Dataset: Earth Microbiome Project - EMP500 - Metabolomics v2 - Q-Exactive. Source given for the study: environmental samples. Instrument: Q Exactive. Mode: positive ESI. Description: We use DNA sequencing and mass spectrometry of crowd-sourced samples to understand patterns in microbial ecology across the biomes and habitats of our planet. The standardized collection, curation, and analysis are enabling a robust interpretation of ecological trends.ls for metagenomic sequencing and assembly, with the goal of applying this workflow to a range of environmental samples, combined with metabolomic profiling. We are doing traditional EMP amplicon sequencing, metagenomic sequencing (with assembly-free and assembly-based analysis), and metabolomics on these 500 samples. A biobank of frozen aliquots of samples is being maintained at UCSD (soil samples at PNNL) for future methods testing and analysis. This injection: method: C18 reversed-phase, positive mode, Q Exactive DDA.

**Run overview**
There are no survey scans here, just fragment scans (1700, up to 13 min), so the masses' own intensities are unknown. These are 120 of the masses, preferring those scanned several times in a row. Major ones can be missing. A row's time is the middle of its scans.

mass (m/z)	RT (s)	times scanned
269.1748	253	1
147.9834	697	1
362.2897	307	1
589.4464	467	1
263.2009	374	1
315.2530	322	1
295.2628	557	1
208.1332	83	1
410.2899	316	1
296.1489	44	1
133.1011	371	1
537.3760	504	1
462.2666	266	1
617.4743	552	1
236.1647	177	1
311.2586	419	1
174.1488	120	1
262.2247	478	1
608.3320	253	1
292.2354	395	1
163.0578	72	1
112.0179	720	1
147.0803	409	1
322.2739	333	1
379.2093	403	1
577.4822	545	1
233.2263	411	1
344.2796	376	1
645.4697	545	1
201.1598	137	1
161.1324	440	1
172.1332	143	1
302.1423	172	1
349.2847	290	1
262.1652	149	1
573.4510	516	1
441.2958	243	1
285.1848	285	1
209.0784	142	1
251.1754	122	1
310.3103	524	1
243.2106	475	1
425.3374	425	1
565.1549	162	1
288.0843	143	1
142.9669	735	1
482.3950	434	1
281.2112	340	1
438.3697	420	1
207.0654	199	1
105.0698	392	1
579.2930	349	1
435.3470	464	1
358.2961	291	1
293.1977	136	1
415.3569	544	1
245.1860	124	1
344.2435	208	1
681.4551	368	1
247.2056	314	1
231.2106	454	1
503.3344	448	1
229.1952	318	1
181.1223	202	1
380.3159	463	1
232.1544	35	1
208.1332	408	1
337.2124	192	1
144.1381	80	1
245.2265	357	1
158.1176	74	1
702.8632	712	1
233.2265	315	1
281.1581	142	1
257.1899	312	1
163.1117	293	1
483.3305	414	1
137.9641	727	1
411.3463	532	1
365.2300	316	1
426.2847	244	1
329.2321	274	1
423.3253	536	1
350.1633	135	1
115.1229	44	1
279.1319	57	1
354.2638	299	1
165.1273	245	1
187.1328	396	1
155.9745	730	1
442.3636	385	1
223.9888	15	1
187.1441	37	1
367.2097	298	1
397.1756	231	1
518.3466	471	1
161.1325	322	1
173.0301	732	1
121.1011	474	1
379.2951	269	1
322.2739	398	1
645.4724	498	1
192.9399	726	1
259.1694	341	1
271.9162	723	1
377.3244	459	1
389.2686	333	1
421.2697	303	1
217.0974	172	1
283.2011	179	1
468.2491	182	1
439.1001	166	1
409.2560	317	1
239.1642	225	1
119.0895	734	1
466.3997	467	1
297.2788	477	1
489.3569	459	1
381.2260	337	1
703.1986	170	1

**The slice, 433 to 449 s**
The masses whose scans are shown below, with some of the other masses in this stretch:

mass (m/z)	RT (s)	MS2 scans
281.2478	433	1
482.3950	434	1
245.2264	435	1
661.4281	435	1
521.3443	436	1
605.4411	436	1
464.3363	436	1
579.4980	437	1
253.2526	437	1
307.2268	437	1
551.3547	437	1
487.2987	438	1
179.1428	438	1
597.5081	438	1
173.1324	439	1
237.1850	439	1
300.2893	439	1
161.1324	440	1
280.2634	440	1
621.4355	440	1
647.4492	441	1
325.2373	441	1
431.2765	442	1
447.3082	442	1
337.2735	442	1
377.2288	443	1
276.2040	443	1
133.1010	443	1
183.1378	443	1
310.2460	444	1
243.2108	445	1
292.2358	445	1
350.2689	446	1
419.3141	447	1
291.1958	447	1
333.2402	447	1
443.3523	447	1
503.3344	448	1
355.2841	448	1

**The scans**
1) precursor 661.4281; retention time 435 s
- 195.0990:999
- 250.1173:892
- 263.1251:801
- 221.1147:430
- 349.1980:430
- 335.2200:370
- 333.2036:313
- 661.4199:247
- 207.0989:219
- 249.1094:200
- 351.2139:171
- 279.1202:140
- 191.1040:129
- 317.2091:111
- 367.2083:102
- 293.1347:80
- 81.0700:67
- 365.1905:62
Best ion formula, uncertain: C36H62NaO9+. Another ion of the same compound would help confirm this.
Annotated peaks:
  81.0700 C6H9+
  191.1040 C10H16NaO2+
  195.0990 C9H16NaO3+
  207.0989 C10H16NaO3+
  221.1147 C11H18NaO3+
  249.1094 C12H18NaO4+
  263.1251 C13H20NaO4+
  279.1202 C13H20NaO5+
  317.2091 C18H30NaO3+
  333.2036 C18H30NaO4+
  335.2200 C18H32NaO4+
  349.1980 C18H30NaO5+
  351.2139 C18H32NaO5+
  367.2083 C18H32NaO6+

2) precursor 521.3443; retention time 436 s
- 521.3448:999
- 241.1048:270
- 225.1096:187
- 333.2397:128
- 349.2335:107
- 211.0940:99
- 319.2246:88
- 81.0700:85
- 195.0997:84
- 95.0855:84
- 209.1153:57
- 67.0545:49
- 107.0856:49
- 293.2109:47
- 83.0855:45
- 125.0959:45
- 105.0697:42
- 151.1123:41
Best ion formula, uncertain: C28H50NaO7+. Another ion of the same compound would help confirm this.
Annotated peaks:
  67.0545 C5H7+
  81.0700 C6H9+
  83.0855 C6H11+
  95.0855 C7H11+
  105.0697 C8H9+
  107.0856 C8H11+
  125.0959 C8H13O+
  151.1123 C10H15O+
  195.0997 C9H16NaO3+
  209.1153 C10H18NaO3+
  211.0940 C9H16NaO4+
  225.1096 C10H18NaO4+
  241.1048 C10H18NaO5+
  293.2109 C18H29O3+
  319.2246 C18H32NaO3+
  333.2397 C19H34NaO3+
  521.3448 C28H50NaO7+ (precursor)

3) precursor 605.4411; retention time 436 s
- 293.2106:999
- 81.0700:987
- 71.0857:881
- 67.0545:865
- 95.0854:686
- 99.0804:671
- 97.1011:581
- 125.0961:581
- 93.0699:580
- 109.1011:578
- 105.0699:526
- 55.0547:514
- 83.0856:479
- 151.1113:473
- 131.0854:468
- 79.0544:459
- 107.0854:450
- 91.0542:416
The ion is C36H61O7+.
Annotated peaks:
  55.0547 C4H7+
  67.0545 C5H7+
  71.0857 C5H11+
  79.0544 C6H7+
  81.0700 C6H9+
  83.0856 C6H11+
  91.0542 C7H7+
  93.0699 C7H9+
  95.0854 C7H11+
  97.1011 C7H13+
  99.0804 C6H11O+
  105.0699 C8H9+
  107.0854 C8H11+
  109.1011 C8H13+
  125.0961 C8H13O+
  131.0854 C10H11+
  151.1113 C10H15O+
  293.2106 C18H29O3+

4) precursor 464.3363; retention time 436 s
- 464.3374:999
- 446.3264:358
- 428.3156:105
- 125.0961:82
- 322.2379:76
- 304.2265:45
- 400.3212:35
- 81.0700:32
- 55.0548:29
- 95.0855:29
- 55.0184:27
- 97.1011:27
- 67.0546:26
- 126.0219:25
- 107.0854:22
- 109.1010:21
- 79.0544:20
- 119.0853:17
Likely formula C27H45NO5 ([M+H]+, ion C27H46NO5+).
Annotated peaks:
  55.0184 C3H3O+
  55.0548 C4H7+
  67.0546 C5H7+
  79.0544 C6H7+
  81.0700 C6H9+
  95.0855 C7H11+
  97.1011 C7H13+
  107.0854 C8H11+
  109.1010 C8H13+
  119.0853 C9H11+
  125.0961 C8H13O+
  304.2265 C19H30NO2+
  322.2379 C19H32NO3+
  400.3212 C26H42NO2+
  428.3156 C27H42NO3+
  446.3264 C27H44NO4+
  464.3374 C27H46NO5+ (precursor)

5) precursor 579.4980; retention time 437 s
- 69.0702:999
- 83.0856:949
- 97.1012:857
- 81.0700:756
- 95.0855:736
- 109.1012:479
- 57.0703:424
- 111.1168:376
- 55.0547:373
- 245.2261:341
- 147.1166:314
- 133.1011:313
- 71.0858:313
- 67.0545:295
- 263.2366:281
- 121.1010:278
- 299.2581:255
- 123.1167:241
Best ion formula, uncertain: C36H67O5+. Another ion of the same compound would help confirm this.
Annotated peaks:
  55.0547 C4H7+
  57.0703 C4H9+
  67.0545 C5H7+
  69.0702 C5H9+
  71.0858 C5H11+
  81.0700 C6H9+
  83.0856 C6H11+
  95.0855 C7H11+
  97.1012 C7H13+
  109.1012 C8H13+
  111.1168 C8H15+
  123.1167 C9H15+
  147.1166 C11H15+
  245.2261 C18H29+
  263.2366 C18H31O+
  299.2581 C18H35O3+

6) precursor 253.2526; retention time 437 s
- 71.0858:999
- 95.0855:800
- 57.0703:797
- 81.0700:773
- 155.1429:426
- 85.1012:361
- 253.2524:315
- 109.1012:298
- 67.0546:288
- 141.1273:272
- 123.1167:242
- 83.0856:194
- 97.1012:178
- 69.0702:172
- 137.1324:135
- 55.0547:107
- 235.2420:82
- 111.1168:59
The ion is C17H33O+.
Annotated peaks:
  55.0547 C4H7+
  57.0703 C4H9+
  67.0546 C5H7+
  69.0702 C5H9+
  71.0858 C5H11+
  81.0700 C6H9+
  83.0856 C6H11+
  85.1012 C6H13+
  95.0855 C7H11+
  97.1012 C7H13+
  109.1012 C8H13+
  111.1168 C8H15+
  123.1167 C9H15+
  137.1324 C10H17+
  141.1273 C9H17O+
  155.1429 C10H19O+
  235.2420 C17H31+
  253.2524 C17H33O+ (precursor)

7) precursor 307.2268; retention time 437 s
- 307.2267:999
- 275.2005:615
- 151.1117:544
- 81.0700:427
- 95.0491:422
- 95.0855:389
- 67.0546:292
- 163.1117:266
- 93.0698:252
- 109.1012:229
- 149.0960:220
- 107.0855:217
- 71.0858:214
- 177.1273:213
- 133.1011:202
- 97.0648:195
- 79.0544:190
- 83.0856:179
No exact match. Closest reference: FA 18:3;O2 ([M+H-H2O]+ 293.2111), shifted by +14.0157 (+CH2). Ion formula C19H31O3+. Reads as one more CH2 (methylated form or homolog). The formula is firmer than the structure.
Annotated peaks:
  67.0546 C5H7+
  71.0858 C5H11+
  79.0544 C6H7+
  81.0700 C6H9+
  83.0856 C6H11+
  93.0698 C7H9+
  95.0491 C6H7O+
  95.0855 C7H11+
  97.0648 C6H9O+
  107.0855 C8H11+
  109.1012 C8H13+
  149.0960 C10H13O+
  151.1117 C10H15O+
  163.1117 C11H15O+
  177.1273 C12H17O+
  275.2005 C18H27O2+
  307.2267 C19H31O3+ (precursor)

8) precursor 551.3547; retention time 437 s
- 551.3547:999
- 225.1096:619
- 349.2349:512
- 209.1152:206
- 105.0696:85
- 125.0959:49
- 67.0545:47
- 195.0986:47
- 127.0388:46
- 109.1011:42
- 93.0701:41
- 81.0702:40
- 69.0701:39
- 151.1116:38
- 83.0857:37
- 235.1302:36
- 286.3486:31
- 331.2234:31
Small ions: 151.1116 C10H15O+, 127.0388 C6H7O3+, 125.0959 C8H13O+, 109.1011 C8H13+, 105.0696 C8H9+, 93.0701 C7H9+, 83.0857 C6H11+, 81.0702 C6H9+, 69.0701 C5H9+, 67.0545 C5H7+. Formula candidates: C29H52NaO8+, score 0.15. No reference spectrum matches.

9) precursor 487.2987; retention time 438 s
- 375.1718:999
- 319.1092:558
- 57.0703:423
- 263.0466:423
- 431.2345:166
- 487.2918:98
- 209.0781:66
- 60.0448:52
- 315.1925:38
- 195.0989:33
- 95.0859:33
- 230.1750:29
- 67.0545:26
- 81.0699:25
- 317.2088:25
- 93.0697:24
Best ion formula, uncertain: C29H44O4P+.
Annotated peaks:
  57.0703 C4H9+
  263.0466 C13H12O4P+
  319.1092 C17H20O4P+
  375.1718 C21H28O4P+
  431.2345 C25H36O4P+
  487.2918 C29H44O4P+ (precursor)

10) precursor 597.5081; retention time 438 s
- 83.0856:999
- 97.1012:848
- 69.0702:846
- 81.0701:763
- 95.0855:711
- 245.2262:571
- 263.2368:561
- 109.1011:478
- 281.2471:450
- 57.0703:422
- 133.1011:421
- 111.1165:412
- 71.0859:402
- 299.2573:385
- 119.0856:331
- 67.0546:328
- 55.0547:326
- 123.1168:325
The ion is C36H69O6+.
Annotated peaks:
  55.0547 C4H7+
  57.0703 C4H9+
  67.0546 C5H7+
  69.0702 C5H9+
  71.0859 C5H11+
  81.0701 C6H9+
  83.0856 C6H11+
  95.0855 C7H11+
  97.1012 C7H13+
  109.1011 C8H13+
  111.1165 C8H15+
  119.0856 C9H11+
  123.1168 C9H15+
  245.2262 C18H29+
  263.2368 C18H31O+
  281.2471 C18H33O2+
  299.2573 C18H35O3+

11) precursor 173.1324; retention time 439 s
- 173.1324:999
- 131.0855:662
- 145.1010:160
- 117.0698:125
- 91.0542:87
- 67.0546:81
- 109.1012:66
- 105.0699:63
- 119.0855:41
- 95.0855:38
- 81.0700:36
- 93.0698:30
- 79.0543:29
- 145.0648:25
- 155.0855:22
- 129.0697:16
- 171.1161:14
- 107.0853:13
The ion is C13H17+.
Annotated peaks:
  67.0546 C5H7+
  79.0543 C6H7+
  81.0700 C6H9+
  91.0542 C7H7+
  93.0698 C7H9+
  95.0855 C7H11+
  105.0699 C8H9+
  109.1012 C8H13+
  117.0698 C9H9+
  119.0855 C9H11+
  131.0855 C10H11+
  145.1010 C11H13+
  173.1324 C13H17+ (precursor)

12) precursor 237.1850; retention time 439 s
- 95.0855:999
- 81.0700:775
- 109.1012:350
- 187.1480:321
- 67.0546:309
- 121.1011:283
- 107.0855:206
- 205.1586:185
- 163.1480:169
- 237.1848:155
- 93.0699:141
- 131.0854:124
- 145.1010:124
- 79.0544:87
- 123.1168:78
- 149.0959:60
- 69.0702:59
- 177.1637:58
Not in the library, but it fragments like FA 18:3 methyl ester offset by -56.0626 = -C4H8. Likely C15H24O2, observed as [M+H]+. Suggests C4H8 fewer (shorter chain). The formula is firmer than the structure.
Annotated peaks:
  67.0546 C5H7+
  69.0702 C5H9+
  79.0544 C6H7+
  81.0700 C6H9+
  93.0699 C7H9+
  95.0855 C7H11+
  107.0855 C8H11+
  109.1012 C8H13+
  123.1168 C9H15+
  149.0959 C10H13O+
  163.1480 C12H19+
  187.1480 C14H19+
  205.1586 C14H21O+
  237.1848 C15H25O2+ (precursor)

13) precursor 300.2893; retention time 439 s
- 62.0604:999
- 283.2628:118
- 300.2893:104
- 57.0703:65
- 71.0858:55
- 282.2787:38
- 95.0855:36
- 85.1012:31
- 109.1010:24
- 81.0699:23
C18H37NO2, seen as [M+H]+. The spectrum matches Palmitoylethanolamide, C(O)CNC(=O)CCCCCCCCCCCCCCC (MSI level 2). Branching and double-bond position are not determined by this spectrum.
Annotated peaks:
  57.0703 C4H9+
  62.0604 C2H8NO+
  71.0858 C5H11+
  81.0699 C6H9+
  85.1012 C6H13+
  95.0855 C7H11+
  109.1010 C8H13+
  282.2787 C18H36NO+
  283.2628 C18H35O2+
  300.2893 C18H38NO2+ (precursor)

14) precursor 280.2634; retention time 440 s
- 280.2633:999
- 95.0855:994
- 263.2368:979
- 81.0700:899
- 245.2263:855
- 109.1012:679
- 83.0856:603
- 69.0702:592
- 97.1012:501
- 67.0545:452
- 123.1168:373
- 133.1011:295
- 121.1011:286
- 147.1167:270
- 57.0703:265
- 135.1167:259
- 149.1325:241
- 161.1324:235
The ion is C18H34NO+.
Annotated peaks:
  57.0703 C4H9+
  67.0545 C5H7+
  69.0702 C5H9+
  81.0700 C6H9+
  83.0856 C6H11+
  95.0855 C7H11+
  97.1012 C7H13+
  109.1012 C8H13+
  123.1168 C9H15+
  135.1167 C10H15+
  147.1167 C11H15+
  149.1325 C11H17+
  245.2263 C18H29+
  263.2368 C18H31O+
  280.2633 C18H34NO+ (precursor)

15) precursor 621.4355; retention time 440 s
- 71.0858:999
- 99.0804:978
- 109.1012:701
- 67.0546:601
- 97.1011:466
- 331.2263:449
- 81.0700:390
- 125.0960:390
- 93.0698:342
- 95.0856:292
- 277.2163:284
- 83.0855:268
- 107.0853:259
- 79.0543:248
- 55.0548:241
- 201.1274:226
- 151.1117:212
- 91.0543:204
Best ion formula, uncertain: C36H61O8+.
Annotated peaks:
  55.0548 C4H7+
  67.0546 C5H7+
  71.0858 C5H11+
  79.0543 C6H7+
  81.0700 C6H9+
  83.0855 C6H11+
  91.0543 C7H7+
  93.0698 C7H9+
  95.0856 C7H11+
  97.1011 C7H13+
  99.0804 C6H11O+
  107.0853 C8H11+
  109.1012 C8H13+
  125.0960 C8H13O+
  151.1117 C10H15O+
  201.1274 C14H17O+
  277.2163 C18H29O2+
  331.2263 C21H31O3+

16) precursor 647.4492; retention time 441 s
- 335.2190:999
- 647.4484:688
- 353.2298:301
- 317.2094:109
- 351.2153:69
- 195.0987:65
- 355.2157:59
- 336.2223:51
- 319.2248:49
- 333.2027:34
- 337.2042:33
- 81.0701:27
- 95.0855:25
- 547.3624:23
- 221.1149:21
Best ion formula, uncertain: C36H64NaO8+. A better scan would help confirm this.
Annotated peaks:
  195.0987 C9H16NaO3+
  317.2094 C18H30NaO3+
  319.2248 C18H32NaO3+
  335.2190 C18H32NaO4+
  353.2298 C18H34NaO5+
  647.4484 C36H64NaO8+ (precursor)

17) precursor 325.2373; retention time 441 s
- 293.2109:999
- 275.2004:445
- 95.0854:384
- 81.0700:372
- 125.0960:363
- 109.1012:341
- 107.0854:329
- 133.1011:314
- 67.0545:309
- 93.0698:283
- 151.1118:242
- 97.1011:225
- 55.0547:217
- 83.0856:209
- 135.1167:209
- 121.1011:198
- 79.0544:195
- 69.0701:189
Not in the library, but it fragments like FA 18:3;O offset by +30.0106 = +CH2O. Likely C19H32O4, observed as [M+H]+. Treat the relationship as a lead only.
Annotated peaks:
  55.0547 C4H7+
  67.0545 C5H7+
  69.0701 C5H9+
  79.0544 C6H7+
  81.0700 C6H9+
  83.0856 C6H11+
  93.0698 C7H9+
  95.0854 C7H11+
  97.1011 C7H13+
  107.0854 C8H11+
  109.1012 C8H13+
  125.0960 C8H13O+
  135.1167 C10H15+
  151.1118 C10H15O+

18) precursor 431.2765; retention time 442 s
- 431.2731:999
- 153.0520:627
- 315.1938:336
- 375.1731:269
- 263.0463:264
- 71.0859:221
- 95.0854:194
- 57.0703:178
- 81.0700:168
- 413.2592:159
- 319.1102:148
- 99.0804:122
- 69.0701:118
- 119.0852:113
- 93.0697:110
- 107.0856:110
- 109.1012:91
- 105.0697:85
Small ions: 119.0852 C9H11+, 109.1012 C8H13+, 107.0856 C8H11+, 105.0697 C8H9+, 99.0804 C6H11O+, 95.0854 C7H11+, 93.0697 C7H9+, 81.0700 C6H9+, 71.0859 C5H11+, 69.0701 C5H9+, 57.0703 C4H9+. No formula scored well. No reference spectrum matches.

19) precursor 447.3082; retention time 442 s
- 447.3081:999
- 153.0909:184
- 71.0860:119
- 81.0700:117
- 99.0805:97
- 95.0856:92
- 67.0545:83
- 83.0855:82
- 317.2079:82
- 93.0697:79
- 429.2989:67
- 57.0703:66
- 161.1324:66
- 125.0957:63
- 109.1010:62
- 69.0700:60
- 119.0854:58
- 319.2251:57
Likely formula C25H44O5 ([M+Na]+, ion C25H44NaO5+). A better scan would help confirm this.
Annotated peaks:
  57.0703 C4H9+
  67.0545 C5H7+
  69.0700 C5H9+
  71.0860 C5H11+
  81.0700 C6H9+
  83.0855 C6H11+
  93.0697 C7H9+
  95.0856 C7H11+
  99.0805 C6H11O+
  109.1010 C8H13+
  119.0854 C9H11+
  125.0957 C8H13O+
  153.0909 C9H13O2+
  161.1324 C12H17+
  317.2079 C18H30NaO3+
  319.2251 C18H32NaO3+
  447.3081 C25H44NaO5+ (precursor)

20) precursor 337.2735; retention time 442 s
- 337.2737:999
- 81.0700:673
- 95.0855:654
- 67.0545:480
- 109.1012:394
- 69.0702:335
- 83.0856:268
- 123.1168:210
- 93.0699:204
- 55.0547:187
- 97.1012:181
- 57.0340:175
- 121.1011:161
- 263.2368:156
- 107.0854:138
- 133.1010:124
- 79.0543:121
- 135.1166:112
The ion is C21H37O3+.
Annotated peaks:
  55.0547 C4H7+
  57.0340 C3H5O+
  67.0545 C5H7+
  69.0702 C5H9+
  79.0543 C6H7+
  81.0700 C6H9+
  83.0856 C6H11+
  93.0699 C7H9+
  95.0855 C7H11+
  97.1012 C7H13+
  107.0854 C8H11+
  109.1012 C8H13+
  123.1168 C9H15+
  135.1166 C10H15+
  263.2368 C18H31O+
  337.2737 C21H37O3+ (precursor)

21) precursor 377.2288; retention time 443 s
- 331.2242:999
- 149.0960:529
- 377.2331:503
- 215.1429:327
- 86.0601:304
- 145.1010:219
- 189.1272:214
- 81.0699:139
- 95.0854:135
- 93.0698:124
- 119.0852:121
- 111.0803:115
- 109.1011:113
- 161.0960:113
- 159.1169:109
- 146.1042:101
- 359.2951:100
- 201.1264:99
Neutral losses: CH2O2 to 331.2242. Small ions: 159.1169 C12H15+, 149.0960 C10H13O+, 145.1010 C11H13+, 119.0852 C9H11+, 111.0803 C7H11O+, 109.1011 C8H13+, 95.0854 C7H11+, 93.0698 C7H9+, 86.0601 C4H8NO+, 81.0699 C6H9+. No formula scored well. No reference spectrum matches.

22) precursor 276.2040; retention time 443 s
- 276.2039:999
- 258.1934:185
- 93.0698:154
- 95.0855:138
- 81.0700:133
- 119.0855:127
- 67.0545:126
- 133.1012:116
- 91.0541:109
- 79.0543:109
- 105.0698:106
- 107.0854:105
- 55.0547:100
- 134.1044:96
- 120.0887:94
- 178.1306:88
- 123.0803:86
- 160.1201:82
Likely formula C18H28O3 ([M+H-H2O]+, ion C18H27O2+). What was isolated is the M+1 isotope of that ion.

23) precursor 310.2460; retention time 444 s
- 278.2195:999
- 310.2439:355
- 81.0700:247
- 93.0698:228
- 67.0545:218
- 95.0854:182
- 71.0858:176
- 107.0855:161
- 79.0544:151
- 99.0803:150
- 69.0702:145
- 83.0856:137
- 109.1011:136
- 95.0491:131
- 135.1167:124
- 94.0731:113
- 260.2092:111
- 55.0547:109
The ion is C19H33O3+. What was isolated is the M+1 isotope of that ion.

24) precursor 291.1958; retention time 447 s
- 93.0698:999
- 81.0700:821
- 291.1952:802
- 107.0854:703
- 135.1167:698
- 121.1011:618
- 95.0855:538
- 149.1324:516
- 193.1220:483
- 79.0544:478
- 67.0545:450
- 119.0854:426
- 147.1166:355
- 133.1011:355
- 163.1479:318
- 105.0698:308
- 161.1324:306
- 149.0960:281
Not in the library, but it fragments like FA 18:4 offset by +13.9793 = +O -H2. Likely C18H26O3, observed as [M+H]+. Probably CH2 oxidized to a carbonyl; the site is not known. The formula is firmer than the structure.
Annotated peaks:
  67.0545 C5H7+
  79.0544 C6H7+
  81.0700 C6H9+
  93.0698 C7H9+
  95.0855 C7H11+
  105.0698 C8H9+
  107.0854 C8H11+
  119.0854 C9H11+
  135.1167 C10H15+
  147.1166 C11H15+
  149.0960 C10H13O+
  149.1324 C11H17+
  161.1324 C12H17+
  163.1479 C12H19+
  291.1952 C18H27O3+ (precursor)

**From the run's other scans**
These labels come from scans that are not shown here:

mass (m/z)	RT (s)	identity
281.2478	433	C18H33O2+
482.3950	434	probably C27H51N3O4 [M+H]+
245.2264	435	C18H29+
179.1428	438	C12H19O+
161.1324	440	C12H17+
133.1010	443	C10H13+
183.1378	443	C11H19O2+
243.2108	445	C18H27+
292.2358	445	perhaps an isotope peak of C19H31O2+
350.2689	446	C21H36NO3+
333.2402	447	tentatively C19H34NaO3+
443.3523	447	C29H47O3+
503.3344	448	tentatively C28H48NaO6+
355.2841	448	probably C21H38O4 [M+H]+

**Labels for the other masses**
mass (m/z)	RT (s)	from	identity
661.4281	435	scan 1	tentatively C36H62NaO9+
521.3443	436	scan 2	tentatively C28H50NaO7+
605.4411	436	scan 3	C36H61O7+
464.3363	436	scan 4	probably C27H45NO5 [M+H]+
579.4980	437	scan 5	tentatively C36H67O5+
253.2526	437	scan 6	C17H33O+
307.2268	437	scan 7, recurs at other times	C19H31O3+ (perhaps background, or a peak's tail)
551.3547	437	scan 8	not assigned
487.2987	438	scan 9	tentatively C29H44O4P+
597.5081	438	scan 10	C36H69O6+
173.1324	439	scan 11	C13H17+
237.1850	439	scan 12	probably C15H24O2 [M+H]+
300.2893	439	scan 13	putatively Palmitoylethanolamide or an isomer, C18H37NO2 [M+H]+
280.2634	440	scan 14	C18H34NO+
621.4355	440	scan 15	tentatively C36H61O8+
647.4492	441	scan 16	tentatively C36H64NaO8+
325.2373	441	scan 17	probably C19H32O4 [M+H]+
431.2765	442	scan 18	not assigned
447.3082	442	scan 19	probably C25H44O5 [M+Na]+
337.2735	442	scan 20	C21H37O3+
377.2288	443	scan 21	not assigned
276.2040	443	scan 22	perhaps an isotope peak of C18H27O2+
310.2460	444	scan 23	perhaps an isotope peak of C19H33O3+
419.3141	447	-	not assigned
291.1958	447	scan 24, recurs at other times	probably C18H26O3 [M+H]+ (perhaps background, or a peak's tail)